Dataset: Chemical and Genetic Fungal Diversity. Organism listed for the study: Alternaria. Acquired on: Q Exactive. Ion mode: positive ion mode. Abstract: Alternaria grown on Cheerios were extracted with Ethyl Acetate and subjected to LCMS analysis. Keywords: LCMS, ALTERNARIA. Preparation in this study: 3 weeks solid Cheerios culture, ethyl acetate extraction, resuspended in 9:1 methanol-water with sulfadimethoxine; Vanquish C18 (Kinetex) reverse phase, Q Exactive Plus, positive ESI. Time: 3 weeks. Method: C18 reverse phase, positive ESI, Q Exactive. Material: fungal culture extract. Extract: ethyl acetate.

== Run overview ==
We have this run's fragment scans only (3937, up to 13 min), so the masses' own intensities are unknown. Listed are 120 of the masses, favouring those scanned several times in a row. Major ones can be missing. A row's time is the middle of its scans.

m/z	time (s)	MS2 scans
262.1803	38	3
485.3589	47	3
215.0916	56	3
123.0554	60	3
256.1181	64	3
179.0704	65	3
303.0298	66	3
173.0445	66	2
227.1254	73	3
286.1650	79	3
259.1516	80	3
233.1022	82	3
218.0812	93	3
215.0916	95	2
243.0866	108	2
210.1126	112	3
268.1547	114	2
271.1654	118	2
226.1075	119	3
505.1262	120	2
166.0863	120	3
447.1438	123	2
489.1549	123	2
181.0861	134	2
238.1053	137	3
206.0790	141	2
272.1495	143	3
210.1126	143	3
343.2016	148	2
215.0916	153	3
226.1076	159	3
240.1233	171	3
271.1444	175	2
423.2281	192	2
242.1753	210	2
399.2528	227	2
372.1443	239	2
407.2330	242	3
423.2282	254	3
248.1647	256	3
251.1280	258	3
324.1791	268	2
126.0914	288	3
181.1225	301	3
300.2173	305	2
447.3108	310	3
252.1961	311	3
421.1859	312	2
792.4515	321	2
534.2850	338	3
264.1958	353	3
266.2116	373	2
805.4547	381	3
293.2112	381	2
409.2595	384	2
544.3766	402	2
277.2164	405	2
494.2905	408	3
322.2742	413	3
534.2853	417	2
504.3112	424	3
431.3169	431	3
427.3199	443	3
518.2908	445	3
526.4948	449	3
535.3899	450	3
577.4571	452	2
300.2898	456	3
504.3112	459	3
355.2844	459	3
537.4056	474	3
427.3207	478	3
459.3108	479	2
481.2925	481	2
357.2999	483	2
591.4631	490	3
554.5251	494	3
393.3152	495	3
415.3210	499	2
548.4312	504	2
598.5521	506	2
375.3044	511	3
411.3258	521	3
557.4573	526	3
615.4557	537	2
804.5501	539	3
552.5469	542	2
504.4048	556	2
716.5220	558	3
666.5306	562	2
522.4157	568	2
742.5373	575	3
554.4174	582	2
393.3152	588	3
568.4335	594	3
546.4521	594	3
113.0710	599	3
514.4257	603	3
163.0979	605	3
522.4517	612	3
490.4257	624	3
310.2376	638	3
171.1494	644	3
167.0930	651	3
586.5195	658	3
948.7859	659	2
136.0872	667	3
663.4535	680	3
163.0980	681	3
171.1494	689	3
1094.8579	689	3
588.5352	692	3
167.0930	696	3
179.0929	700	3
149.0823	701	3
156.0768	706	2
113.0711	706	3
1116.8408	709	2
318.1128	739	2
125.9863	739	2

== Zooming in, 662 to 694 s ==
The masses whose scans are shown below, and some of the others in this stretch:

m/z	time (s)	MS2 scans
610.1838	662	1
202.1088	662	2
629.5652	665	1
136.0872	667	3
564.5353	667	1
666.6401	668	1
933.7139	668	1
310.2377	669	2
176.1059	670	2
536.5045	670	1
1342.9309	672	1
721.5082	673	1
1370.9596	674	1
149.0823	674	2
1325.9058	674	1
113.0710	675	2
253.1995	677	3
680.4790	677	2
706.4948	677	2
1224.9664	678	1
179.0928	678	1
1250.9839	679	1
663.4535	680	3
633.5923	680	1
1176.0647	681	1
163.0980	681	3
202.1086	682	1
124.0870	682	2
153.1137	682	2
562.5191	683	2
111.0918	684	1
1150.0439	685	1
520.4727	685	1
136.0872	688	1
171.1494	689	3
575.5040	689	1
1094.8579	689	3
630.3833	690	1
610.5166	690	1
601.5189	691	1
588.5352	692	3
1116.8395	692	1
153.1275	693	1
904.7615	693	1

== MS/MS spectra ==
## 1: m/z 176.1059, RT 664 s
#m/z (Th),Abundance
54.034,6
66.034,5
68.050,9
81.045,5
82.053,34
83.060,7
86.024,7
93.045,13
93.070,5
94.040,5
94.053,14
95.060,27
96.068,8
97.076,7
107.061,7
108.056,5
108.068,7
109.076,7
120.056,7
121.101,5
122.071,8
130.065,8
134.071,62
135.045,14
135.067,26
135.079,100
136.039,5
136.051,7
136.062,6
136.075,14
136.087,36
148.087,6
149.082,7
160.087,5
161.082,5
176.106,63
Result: By mass alone: 161.082 C8H9N4+, 149.082 C7H9N4+, 148.087 C8H10N3+, 136.087 C7H10N3+, 135.067 C6H7N4+, 134.071 C7H8N3+, 130.065 C9H8N+, 122.071 C6H8N3+, 121.101 C9H13+, 120.056 C6H6N3+, 109.076 C6H9N2+, 108.056 C5H6N3+, 107.061 C6H7N2+, 93.070 C7H9+, 68.050 C4H6N+, 66.034 C4H4N+, 54.034 C3H4N+.

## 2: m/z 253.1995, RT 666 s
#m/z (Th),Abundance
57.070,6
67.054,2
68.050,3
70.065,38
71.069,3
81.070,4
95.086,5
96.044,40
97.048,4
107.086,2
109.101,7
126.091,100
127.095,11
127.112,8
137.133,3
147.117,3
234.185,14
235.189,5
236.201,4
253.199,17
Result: Composition C15H26NO2+; not identified further. What was isolated is the M+1 isotope of that ion.

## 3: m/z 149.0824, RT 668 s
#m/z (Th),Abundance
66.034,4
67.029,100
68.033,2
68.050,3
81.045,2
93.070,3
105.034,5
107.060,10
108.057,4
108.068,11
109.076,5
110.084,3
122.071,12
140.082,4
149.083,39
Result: Ion C7H9N4+, likely [M+H]+ of C7H8N4; structure open.
Peak assignments: 149.083 = C7H9N4+ (precursor); 122.071 = C6H8N3+ (HCN lost); 109.076 = C6H9N2+ (CN2 lost); 108.068 = C6H8N2+•; 108.057 = C5H6N3+ (C2H3N lost); 107.060 = C6H7N2+ (CH2N2 lost); 67.029 = C3H3N2+ (C4H6N2 lost)
Possible structures for C7H8N4 [M+H]+ (probability): (4,6-Dimethylpyrimidin-2-yl)cyanamide, Cc1cc(C)nc(NC#N)n1: 0.18; (2,6-dimethylpyrimidin-4-yl)cyanamide, Cc1cc(NC#N)nc(C)n1: 0.10; 5,7-dimethyl-[1,2,4]triazolo[1,5-a]pyrimidine, Cc1cc(C)n2ncnc2n1: 0.06; none of these: 0.66

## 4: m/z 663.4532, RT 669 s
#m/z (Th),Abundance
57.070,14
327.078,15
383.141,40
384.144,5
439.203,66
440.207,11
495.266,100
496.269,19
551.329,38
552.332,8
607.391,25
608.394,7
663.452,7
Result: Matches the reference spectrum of Tris(2,4-di-tert-butylphenyl)phosphate. Formula C42H63O4P, ion [M+H]+, structure CC(C)(C)c1ccc(OP(=O)(Oc2ccc(C(C)(C)C)cc2C(C)(C)C)Oc2ccc(C(C)(C)C)cc2C(C)(C)C)c(C(C)(C)C)c1. Compound class: Organic phosphoric acids and derivatives.
Peak assignments: 663.452 = C42H64O4P+ (precursor); 607.391 = C38H56O4P+ (C4H8 lost); 551.329 = C34H48O4P+; 495.266 = C30H40O4P+; 439.203 = C26H32O4P+; 383.141 = C22H24O4P+; 327.078 = C18H16O4P+

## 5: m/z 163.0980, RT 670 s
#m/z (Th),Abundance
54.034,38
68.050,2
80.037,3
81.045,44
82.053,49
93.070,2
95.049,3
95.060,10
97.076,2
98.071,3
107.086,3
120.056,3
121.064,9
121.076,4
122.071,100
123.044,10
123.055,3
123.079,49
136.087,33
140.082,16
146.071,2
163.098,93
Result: Composition C8H11N4+; not identified further.
Peak assignments: 163.098 = C8H11N4+ (precursor); 136.087 = C7H10N3+ (HCN lost); 123.079 = C6H9N3+•; 122.071 = C6H8N3+ (C2H3N lost); 95.060 = C5H7N2+ (C3H4N2 lost); 81.045 = C4H5N2+ (C4H6N2 lost); 54.034 = C3H4N+

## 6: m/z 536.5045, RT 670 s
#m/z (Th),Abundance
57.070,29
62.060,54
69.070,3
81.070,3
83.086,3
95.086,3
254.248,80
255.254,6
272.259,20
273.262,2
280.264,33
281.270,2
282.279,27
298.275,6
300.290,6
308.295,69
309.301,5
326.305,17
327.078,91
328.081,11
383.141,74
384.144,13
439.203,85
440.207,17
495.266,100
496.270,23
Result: By mass alone: 62.060 C2H8NO+, 57.070 C4H9+.

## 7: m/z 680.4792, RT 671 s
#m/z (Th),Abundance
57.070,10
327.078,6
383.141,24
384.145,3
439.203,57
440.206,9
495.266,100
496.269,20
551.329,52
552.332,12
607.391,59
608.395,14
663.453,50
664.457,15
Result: Comes out with scan 4, and together they fit one molecule, C42H63O4P, as [M+H]+ there and [M+NH4]+ here. [M+NH4]+ of C42H63O4P, probably Tris(2,4-di-tert-butylphenyl)phosphate, CC(C)(C)c1ccc(OP(=O)(Oc2ccc(C(C)(C)C)cc2C(C)(C)C)Oc2ccc(C(C)(C)C)cc2C(C)(C)C)c(C(C)(C)C)c1.
Peak assignments: 663.453 = C42H64O4P+ (NH3 lost); 607.391 = C38H56O4P+ (C4H11N lost); 551.329 = C34H48O4P+; 495.266 = C30H40O4P+; 439.203 = C26H32O4P+; 383.141 = C22H24O4P+; 327.078 = C18H16O4P+; 57.070 = C4H9+ (piece *C(C)(C)C)
Possible structures for C42H63O4P [M+NH4]+ (probability): Tris(2,4-di-tert-butylphenyl)phosphate, CC(C)(C)c1ccc(OP(=O)(Oc2ccc(C(C)(C)C)cc2C(C)(C)C)Oc2ccc(C(C)(C)C)cc2C(C)(C)C)c(C(C)(C)C)c1: 0.86; none of these: 0.14

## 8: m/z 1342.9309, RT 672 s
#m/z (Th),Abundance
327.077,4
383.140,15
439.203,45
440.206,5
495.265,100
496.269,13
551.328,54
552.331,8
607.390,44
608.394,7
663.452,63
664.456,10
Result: Best ion formula, uncertain: C84H130NO8P2+. Another ion of the same compound would help confirm this.

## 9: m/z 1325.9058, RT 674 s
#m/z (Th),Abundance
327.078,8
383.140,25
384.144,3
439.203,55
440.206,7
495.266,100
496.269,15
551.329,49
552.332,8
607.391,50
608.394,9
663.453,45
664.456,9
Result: [2M+H]+ of C42H63O4P, probably Tris(2,4-di-tert-butylphenyl)phosphate, CC(C)(C)c1ccc(OP(=O)(Oc2ccc(C(C)(C)C)cc2C(C)(C)C)Oc2ccc(C(C)(C)C)cc2C(C)(C)C)c(C(C)(C)C)c1. Another ion of the same compound would help confirm this.
Peak assignments: 495.266 = C30H40O4P+; 439.203 = C26H32O4P+; 383.140 = C22H24O4P+; 327.078 = C18H16O4P+

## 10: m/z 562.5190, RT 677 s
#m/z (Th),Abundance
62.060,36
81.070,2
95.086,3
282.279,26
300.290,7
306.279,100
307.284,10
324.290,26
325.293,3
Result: Ion C36H68NO3+, likely [M+H]+ of C36H67NO3; structure open. Class: Fatty Acyls.
Peak assignments: 324.290 = C20H38NO2+; 306.279 = C20H36NO+; 300.290 = C18H38NO2+; 282.279 = C18H36NO+; 62.060 = C2H8NO+
Possible structures for C36H67NO3 [M+H]+ (probability): CCCCCC=CCC=CCCCCCCCC(=O)NCCOC(=O)CCCCCCCCCCCCCCC (in silico): 0.15; N-hexadecanoyl-N-(2-hydroxyethyl)octadeca-9,12-dienamide, CCCCCC=CCC=CCCCCCCCC(=O)N(CCO)C(=O)CCCCCCCCCCCCCCC: 0.07; 2-(hexadecanoylamino)ethyl (9Z,12Z)-octadeca-9,12-dienoate, CCCCCC=CCC=CCCCCCCCC(=O)OCCNC(=O)CCCCCCCCCCCCCCC: 0.06; none of these: 0.72

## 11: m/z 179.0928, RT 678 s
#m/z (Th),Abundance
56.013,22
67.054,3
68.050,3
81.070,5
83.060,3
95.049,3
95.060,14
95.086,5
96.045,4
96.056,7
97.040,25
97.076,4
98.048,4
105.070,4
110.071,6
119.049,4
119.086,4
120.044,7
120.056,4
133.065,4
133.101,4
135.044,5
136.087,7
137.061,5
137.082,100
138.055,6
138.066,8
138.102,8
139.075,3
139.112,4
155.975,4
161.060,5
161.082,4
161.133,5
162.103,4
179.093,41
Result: Composition C8H11N4O+; not identified further.
Peak assignments: 179.093 = C8H11N4O+ (precursor); 161.082 = C8H9N4+ (H2O lost); 138.066 = C6H8N3O+ (C2H3N lost); 137.082 = C6H9N4+ (C2H2O lost); 136.087 = C7H10N3+ (HNCO lost); 120.056 = C6H6N3+ (C2H5NO lost); 120.044 = C7H6NO+ (CH5N3 lost); 110.071 = C5H8N3+ (C3H3NO lost); 97.076 = C5H9N2+ (C3H2N2O lost); 97.040 = C4H5N2O+ (C4H6N2 lost); 96.056 = C4H6N3+ (C4H5NO lost); 95.060 = C5H7N2+ (C3H4N2O lost); 81.070 = C6H9+ (C2H2N4O lost); 56.013 = C2H2NO+

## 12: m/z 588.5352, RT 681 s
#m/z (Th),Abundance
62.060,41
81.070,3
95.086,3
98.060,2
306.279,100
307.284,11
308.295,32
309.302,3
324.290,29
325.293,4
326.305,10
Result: Ion C38H70NO3+, likely [M+H]+ of C38H69NO3; structure open. Class: Fatty Acyls.
Peak assignments: 326.305 = C20H40NO2+; 324.290 = C20H38NO2+; 308.295 = C20H38NO+; 306.279 = C20H36NO+; 62.060 = C2H8NO+
Possible structures for C38H69NO3 [M+H]+ (probability): CCCCCC=CCC=CCCCCCCCC(=O)NCCOC(=O)CCCCCCCC=CCCCCCCCC (in silico): 0.19; none of these: 0.81

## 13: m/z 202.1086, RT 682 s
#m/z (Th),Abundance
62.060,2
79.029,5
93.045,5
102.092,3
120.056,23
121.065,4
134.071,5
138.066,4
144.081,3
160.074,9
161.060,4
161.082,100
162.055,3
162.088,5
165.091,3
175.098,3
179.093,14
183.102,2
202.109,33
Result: Composition C10H12N5+; not identified further.
Peak assignments: 202.109 = C10H12N5+ (precursor); 161.082 = C8H9N4+ (C2H3N lost); 134.071 = C7H8N3+ (C3H4N2 lost); 120.056 = C6H6N3+ (C4H6N2 lost); 93.045 = C5H5N2+; 79.029 = C4H3N2+

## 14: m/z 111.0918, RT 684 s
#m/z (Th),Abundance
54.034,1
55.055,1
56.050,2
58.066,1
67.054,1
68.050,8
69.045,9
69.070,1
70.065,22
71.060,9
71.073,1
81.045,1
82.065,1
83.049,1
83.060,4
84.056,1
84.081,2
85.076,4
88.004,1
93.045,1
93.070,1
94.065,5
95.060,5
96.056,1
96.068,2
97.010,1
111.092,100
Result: Composition C6H11N2+; not identified further.
Peak assignments: 111.092 = C6H11N2+ (precursor); 95.060 = C5H7N2+ (CH4 lost); 94.065 = C6H8N+ (NH3 lost); 85.076 = C4H9N2+ (C2H2 lost); 84.081 = C5H10N+ (HCN lost); 83.060 = C4H7N2+ (C2H4 lost); 82.065 = C5H8N+ (CH3N lost); 71.060 = C3H7N2+ (C3H4 lost); 70.065 = C4H8N+ (C2H3N lost); 69.070 = C5H9+ (CH2N2 lost); 69.045 = C3H5N2+ (C3H6 lost); 68.050 = C4H6N+ (C2H5N lost); 67.054 = C5H7+ (CH4N2 lost); 58.066 = C3H8N+ (C3H3N lost); 56.050 = C3H6N+ (C3H5N lost); 55.055 = C4H7+ (C2H4N2 lost); 54.034 = C3H4N+ (C3H7N lost)

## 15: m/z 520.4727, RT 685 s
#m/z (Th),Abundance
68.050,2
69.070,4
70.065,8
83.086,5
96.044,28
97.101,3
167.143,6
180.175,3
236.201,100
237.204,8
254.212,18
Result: Best ion formula, uncertain: C33H62NO3+.
Peak assignments: 254.212 = C15H28NO2+; 236.201 = C15H26NO+; 167.143 = C11H19O+; 96.044 = C5H6NO+; 83.086 = C6H11+; 70.065 = C4H8N+

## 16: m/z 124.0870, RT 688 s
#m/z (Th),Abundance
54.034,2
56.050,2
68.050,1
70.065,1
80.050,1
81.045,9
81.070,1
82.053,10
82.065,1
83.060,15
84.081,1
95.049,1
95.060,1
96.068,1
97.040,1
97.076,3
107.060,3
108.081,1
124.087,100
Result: Composition C6H10N3+; not identified further.
Peak assignments: 124.087 = C6H10N3+ (precursor); 107.060 = C6H7N2+ (NH3 lost); 97.076 = C5H9N2+ (HCN lost); 95.060 = C5H7N2+ (CH3N lost); 83.060 = C4H7N2+ (C2H3N lost); 82.065 = C5H8N+ (CH2N2 lost); 81.045 = C4H5N2+ (C2H5N lost); 80.050 = C5H6N+ (CH4N2 lost); 70.065 = C4H8N+ (C2H2N2 lost); 68.050 = C4H6N+ (C2H4N2 lost); 56.050 = C3H6N+ (C3H4N2 lost); 54.034 = C3H4N+ (C3H6N2 lost)

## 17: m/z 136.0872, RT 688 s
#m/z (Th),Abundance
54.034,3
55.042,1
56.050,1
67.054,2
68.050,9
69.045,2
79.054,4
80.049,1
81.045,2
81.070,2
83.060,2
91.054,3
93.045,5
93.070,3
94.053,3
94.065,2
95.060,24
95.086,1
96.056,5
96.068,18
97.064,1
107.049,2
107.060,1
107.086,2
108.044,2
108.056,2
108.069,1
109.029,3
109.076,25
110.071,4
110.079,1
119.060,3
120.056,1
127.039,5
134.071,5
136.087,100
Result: Composition C7H10N3+; not identified further.
Peak assignments: 136.087 = C7H10N3+ (precursor); 120.056 = C6H6N3+ (CH4 lost); 119.060 = C7H7N2+ (NH3 lost); 110.071 = C5H8N3+ (C2H2 lost); 109.076 = C6H9N2+ (HCN lost); 108.056 = C5H6N3+ (C2H4 lost); 107.060 = C6H7N2+ (CH3N lost); 96.056 = C4H6N3+ (C3H4 lost); 95.060 = C5H7N2+ (C2H3N lost); 94.065 = C6H8N+ (CH2N2 lost); 94.053 = C5H6N2+•; 93.045 = C5H5N2+ (C2H5N lost); 83.060 = C4H7N2+ (C3H3N lost); 81.070 = C6H9+ (CHN3 lost); 81.045 = C4H5N2+ (C3H5N lost); 80.049 = C5H6N+ (C2H4N2 lost); 79.054 = C6H7+ (CH3N3 lost); 69.045 = C3H5N2+ (C4H5N lost); 68.050 = C4H6N+ (C3H4N2 lost); 67.054 = C5H7+ (C2H3N3 lost); 56.050 = C3H6N+ (C4H4N2 lost); 54.034 = C3H4N+ (C4H6N2 lost)

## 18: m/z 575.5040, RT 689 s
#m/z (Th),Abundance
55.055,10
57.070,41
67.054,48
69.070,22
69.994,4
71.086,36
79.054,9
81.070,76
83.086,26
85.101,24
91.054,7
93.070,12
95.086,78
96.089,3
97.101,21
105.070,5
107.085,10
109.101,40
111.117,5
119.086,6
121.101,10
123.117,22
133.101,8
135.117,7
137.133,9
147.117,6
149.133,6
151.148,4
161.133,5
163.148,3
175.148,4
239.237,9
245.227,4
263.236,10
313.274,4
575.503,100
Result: Ion C37H67O4+, likely [M+H-H2O]+ of C37H68O5; structure open. Class: Glycerolipids.
Peak assignments: 575.503 = C37H67O4+ (precursor); 313.274 = C19H37O3+; 263.236 = C18H31O+; 245.227 = C18H29+; 239.237 = C16H31O+; 175.148 = C13H19+; 163.148 = C12H19+; 161.133 = C12H17+; 151.148 = C11H19+; 149.133 = C11H17+; 147.117 = C11H15+; 137.133 = C10H17+; 135.117 = C10H15+; 133.101 = C10H13+; 123.117 = C9H15+; 121.101 = C9H13+; 119.086 = C9H11+; 111.117 = C8H15+; 109.101 = C8H13+; 107.085 = C8H11+; 105.070 = C8H9+; 97.101 = C7H13+; 95.086 = C7H11+; 93.070 = C7H9+; 91.054 = C7H7+; 85.101 = C6H13+; 83.086 = C6H11+; 81.070 = C6H9+; 79.054 = C6H7+; 71.086 = C5H11+; 69.070 = C5H9+; 67.054 = C5H7+; 57.070 = C4H9+; 55.055 = C4H7+

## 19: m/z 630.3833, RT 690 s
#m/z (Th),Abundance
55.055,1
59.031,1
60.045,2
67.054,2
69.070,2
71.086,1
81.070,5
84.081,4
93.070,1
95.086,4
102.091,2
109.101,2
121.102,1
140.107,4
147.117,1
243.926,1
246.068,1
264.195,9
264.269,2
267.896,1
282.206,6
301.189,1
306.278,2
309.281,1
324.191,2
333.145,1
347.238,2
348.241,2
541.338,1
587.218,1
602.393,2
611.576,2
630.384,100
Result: Ion C31H53N5NaO7+, likely [M+Na]+ of C31H53N5O7; structure open. Another ion of the same compound would help confirm this.
Peak assignments: 630.384 = C31H53N5NaO7+ (precursor); 541.338 = C30H45N4O5+; 348.241 = C21H31N3Na+; 333.145 = C17H21N2O5+; 324.191 = C16H26N3O4+; 306.278 = C18H34N4+•; 301.189 = C16H26N2NaO2+; 282.206 = C16H28NO3+; 264.269 = C18H34N+; 264.195 = C16H26NO2+; 246.068 = C17H10O2+•; 147.117 = C11H15+; 140.107 = C8H14NO+; 121.102 = C9H13+; 109.101 = C8H13+; 102.091 = C5H12NO+; 95.086 = C7H11+; 93.070 = C7H9+; 84.081 = C5H10N+; 81.070 = C6H9+; 71.086 = C5H11+; 69.070 = C5H9+; 67.054 = C5H7+; 60.045 = C2H6NO+; 55.055 = C4H7+

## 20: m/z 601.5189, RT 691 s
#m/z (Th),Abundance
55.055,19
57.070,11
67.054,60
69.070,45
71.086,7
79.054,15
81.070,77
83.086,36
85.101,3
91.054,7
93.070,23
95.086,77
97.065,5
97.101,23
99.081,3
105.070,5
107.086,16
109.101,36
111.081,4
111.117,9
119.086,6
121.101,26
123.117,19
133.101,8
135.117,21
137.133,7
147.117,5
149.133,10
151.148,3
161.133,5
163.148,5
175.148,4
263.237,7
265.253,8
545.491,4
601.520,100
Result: Composition C39H69O4+; not identified further. Class: Glycerolipids.
Peak assignments: 601.520 = C39H69O4+ (precursor); 265.253 = C18H33O+; 263.237 = C18H31O+; 175.148 = C13H19+; 163.148 = C12H19+; 161.133 = C12H17+; 151.148 = C11H19+; 149.133 = C11H17+; 147.117 = C11H15+; 137.133 = C10H17+; 135.117 = C10H15+; 133.101 = C10H13+; 123.117 = C9H15+; 121.101 = C9H13+; 119.086 = C9H11+; 111.117 = C8H15+; 111.081 = C7H11O+; 109.101 = C8H13+; 107.086 = C8H11+; 105.070 = C8H9+; 99.081 = C6H11O+; 97.101 = C7H13+; 97.065 = C6H9O+; 95.086 = C7H11+; 93.070 = C7H9+; 91.054 = C7H7+; 83.086 = C6H11+; 81.070 = C6H9+; 79.054 = C6H7+; 71.086 = C5H11+; 69.070 = C5H9+; 67.054 = C5H7+; 57.070 = C4H9+; 55.055 = C4H7+

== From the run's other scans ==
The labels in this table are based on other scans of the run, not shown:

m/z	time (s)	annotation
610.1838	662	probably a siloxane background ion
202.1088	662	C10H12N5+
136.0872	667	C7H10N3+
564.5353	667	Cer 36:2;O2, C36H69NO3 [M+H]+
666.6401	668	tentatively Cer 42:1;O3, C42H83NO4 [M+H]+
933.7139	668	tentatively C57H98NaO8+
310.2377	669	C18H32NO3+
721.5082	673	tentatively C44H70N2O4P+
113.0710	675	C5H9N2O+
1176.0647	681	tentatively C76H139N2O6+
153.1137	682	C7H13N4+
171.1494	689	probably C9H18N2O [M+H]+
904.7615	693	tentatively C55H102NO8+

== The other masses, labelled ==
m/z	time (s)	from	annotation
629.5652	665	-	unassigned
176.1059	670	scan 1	unassigned
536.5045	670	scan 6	unassigned
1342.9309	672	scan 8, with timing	probably [2M+NH4]+ of the molecule that gives 1325.9058 (likely Tris(2,4-di-tert-butylphenyl)phosphate), usually a lab contaminant
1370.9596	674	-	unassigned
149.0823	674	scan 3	probably C7H8N4 [M+H]+
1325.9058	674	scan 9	likely Tris(2,4-di-tert-butylphenyl)phosphate, C42H63O4P [2M+H]+, usually a lab contaminant
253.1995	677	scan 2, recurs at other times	perhaps an isotope peak of C15H26NO2+ (perhaps background, or a peak's tail)
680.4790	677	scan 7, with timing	probably [M+NH4]+ of the molecule that gives 663.4535 (putatively Tris(2,4-di-tert-butylphenyl)phosphate), usually a lab contaminant
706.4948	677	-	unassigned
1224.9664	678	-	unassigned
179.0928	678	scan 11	C8H11N4O+
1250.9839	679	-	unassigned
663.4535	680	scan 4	putatively Tris(2,4-di-tert-butylphenyl)phosphate, C42H63O4P [M+H]+, usually a lab contaminant
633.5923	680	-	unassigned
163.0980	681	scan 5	C8H11N4+
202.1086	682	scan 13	C10H12N5+
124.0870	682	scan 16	C6H10N3+
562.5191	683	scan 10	probably C36H67NO3 [M+H]+
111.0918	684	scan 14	C6H11N2+
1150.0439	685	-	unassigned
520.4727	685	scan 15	tentatively C33H62NO3+
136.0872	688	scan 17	C7H10N3+
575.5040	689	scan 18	probably C37H68O5 [M+H-H2O]+
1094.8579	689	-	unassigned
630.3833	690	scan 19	probably C31H53N5O7 [M+Na]+
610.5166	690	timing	probably [M+Na]+ of the molecule that gives 588.5352 (C38H69NO3)
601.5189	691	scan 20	C39H69O4+
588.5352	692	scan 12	probably C38H69NO3 [M+H]+
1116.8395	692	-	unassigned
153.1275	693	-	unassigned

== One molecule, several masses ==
- At 674 s, 2 masses probably come from one molecule, likely Tris(2,4-di-tert-butylphenyl)phosphate (C42H63O4P), usually a lab contaminant: 1325.9058 [2M+H]+ and 1342.9309 [2M+NH4]+.
- At 680 s, 2 masses probably come from one molecule, putatively Tris(2,4-di-tert-butylphenyl)phosphate (C42H63O4P), usually a lab contaminant: 663.4535 [M+H]+ and 680.4790 [M+NH4]+.
- At 692 s, 2 masses probably come from one molecule, C38H69NO3: 588.5352 [M+H]+ and 610.5166 [M+Na]+.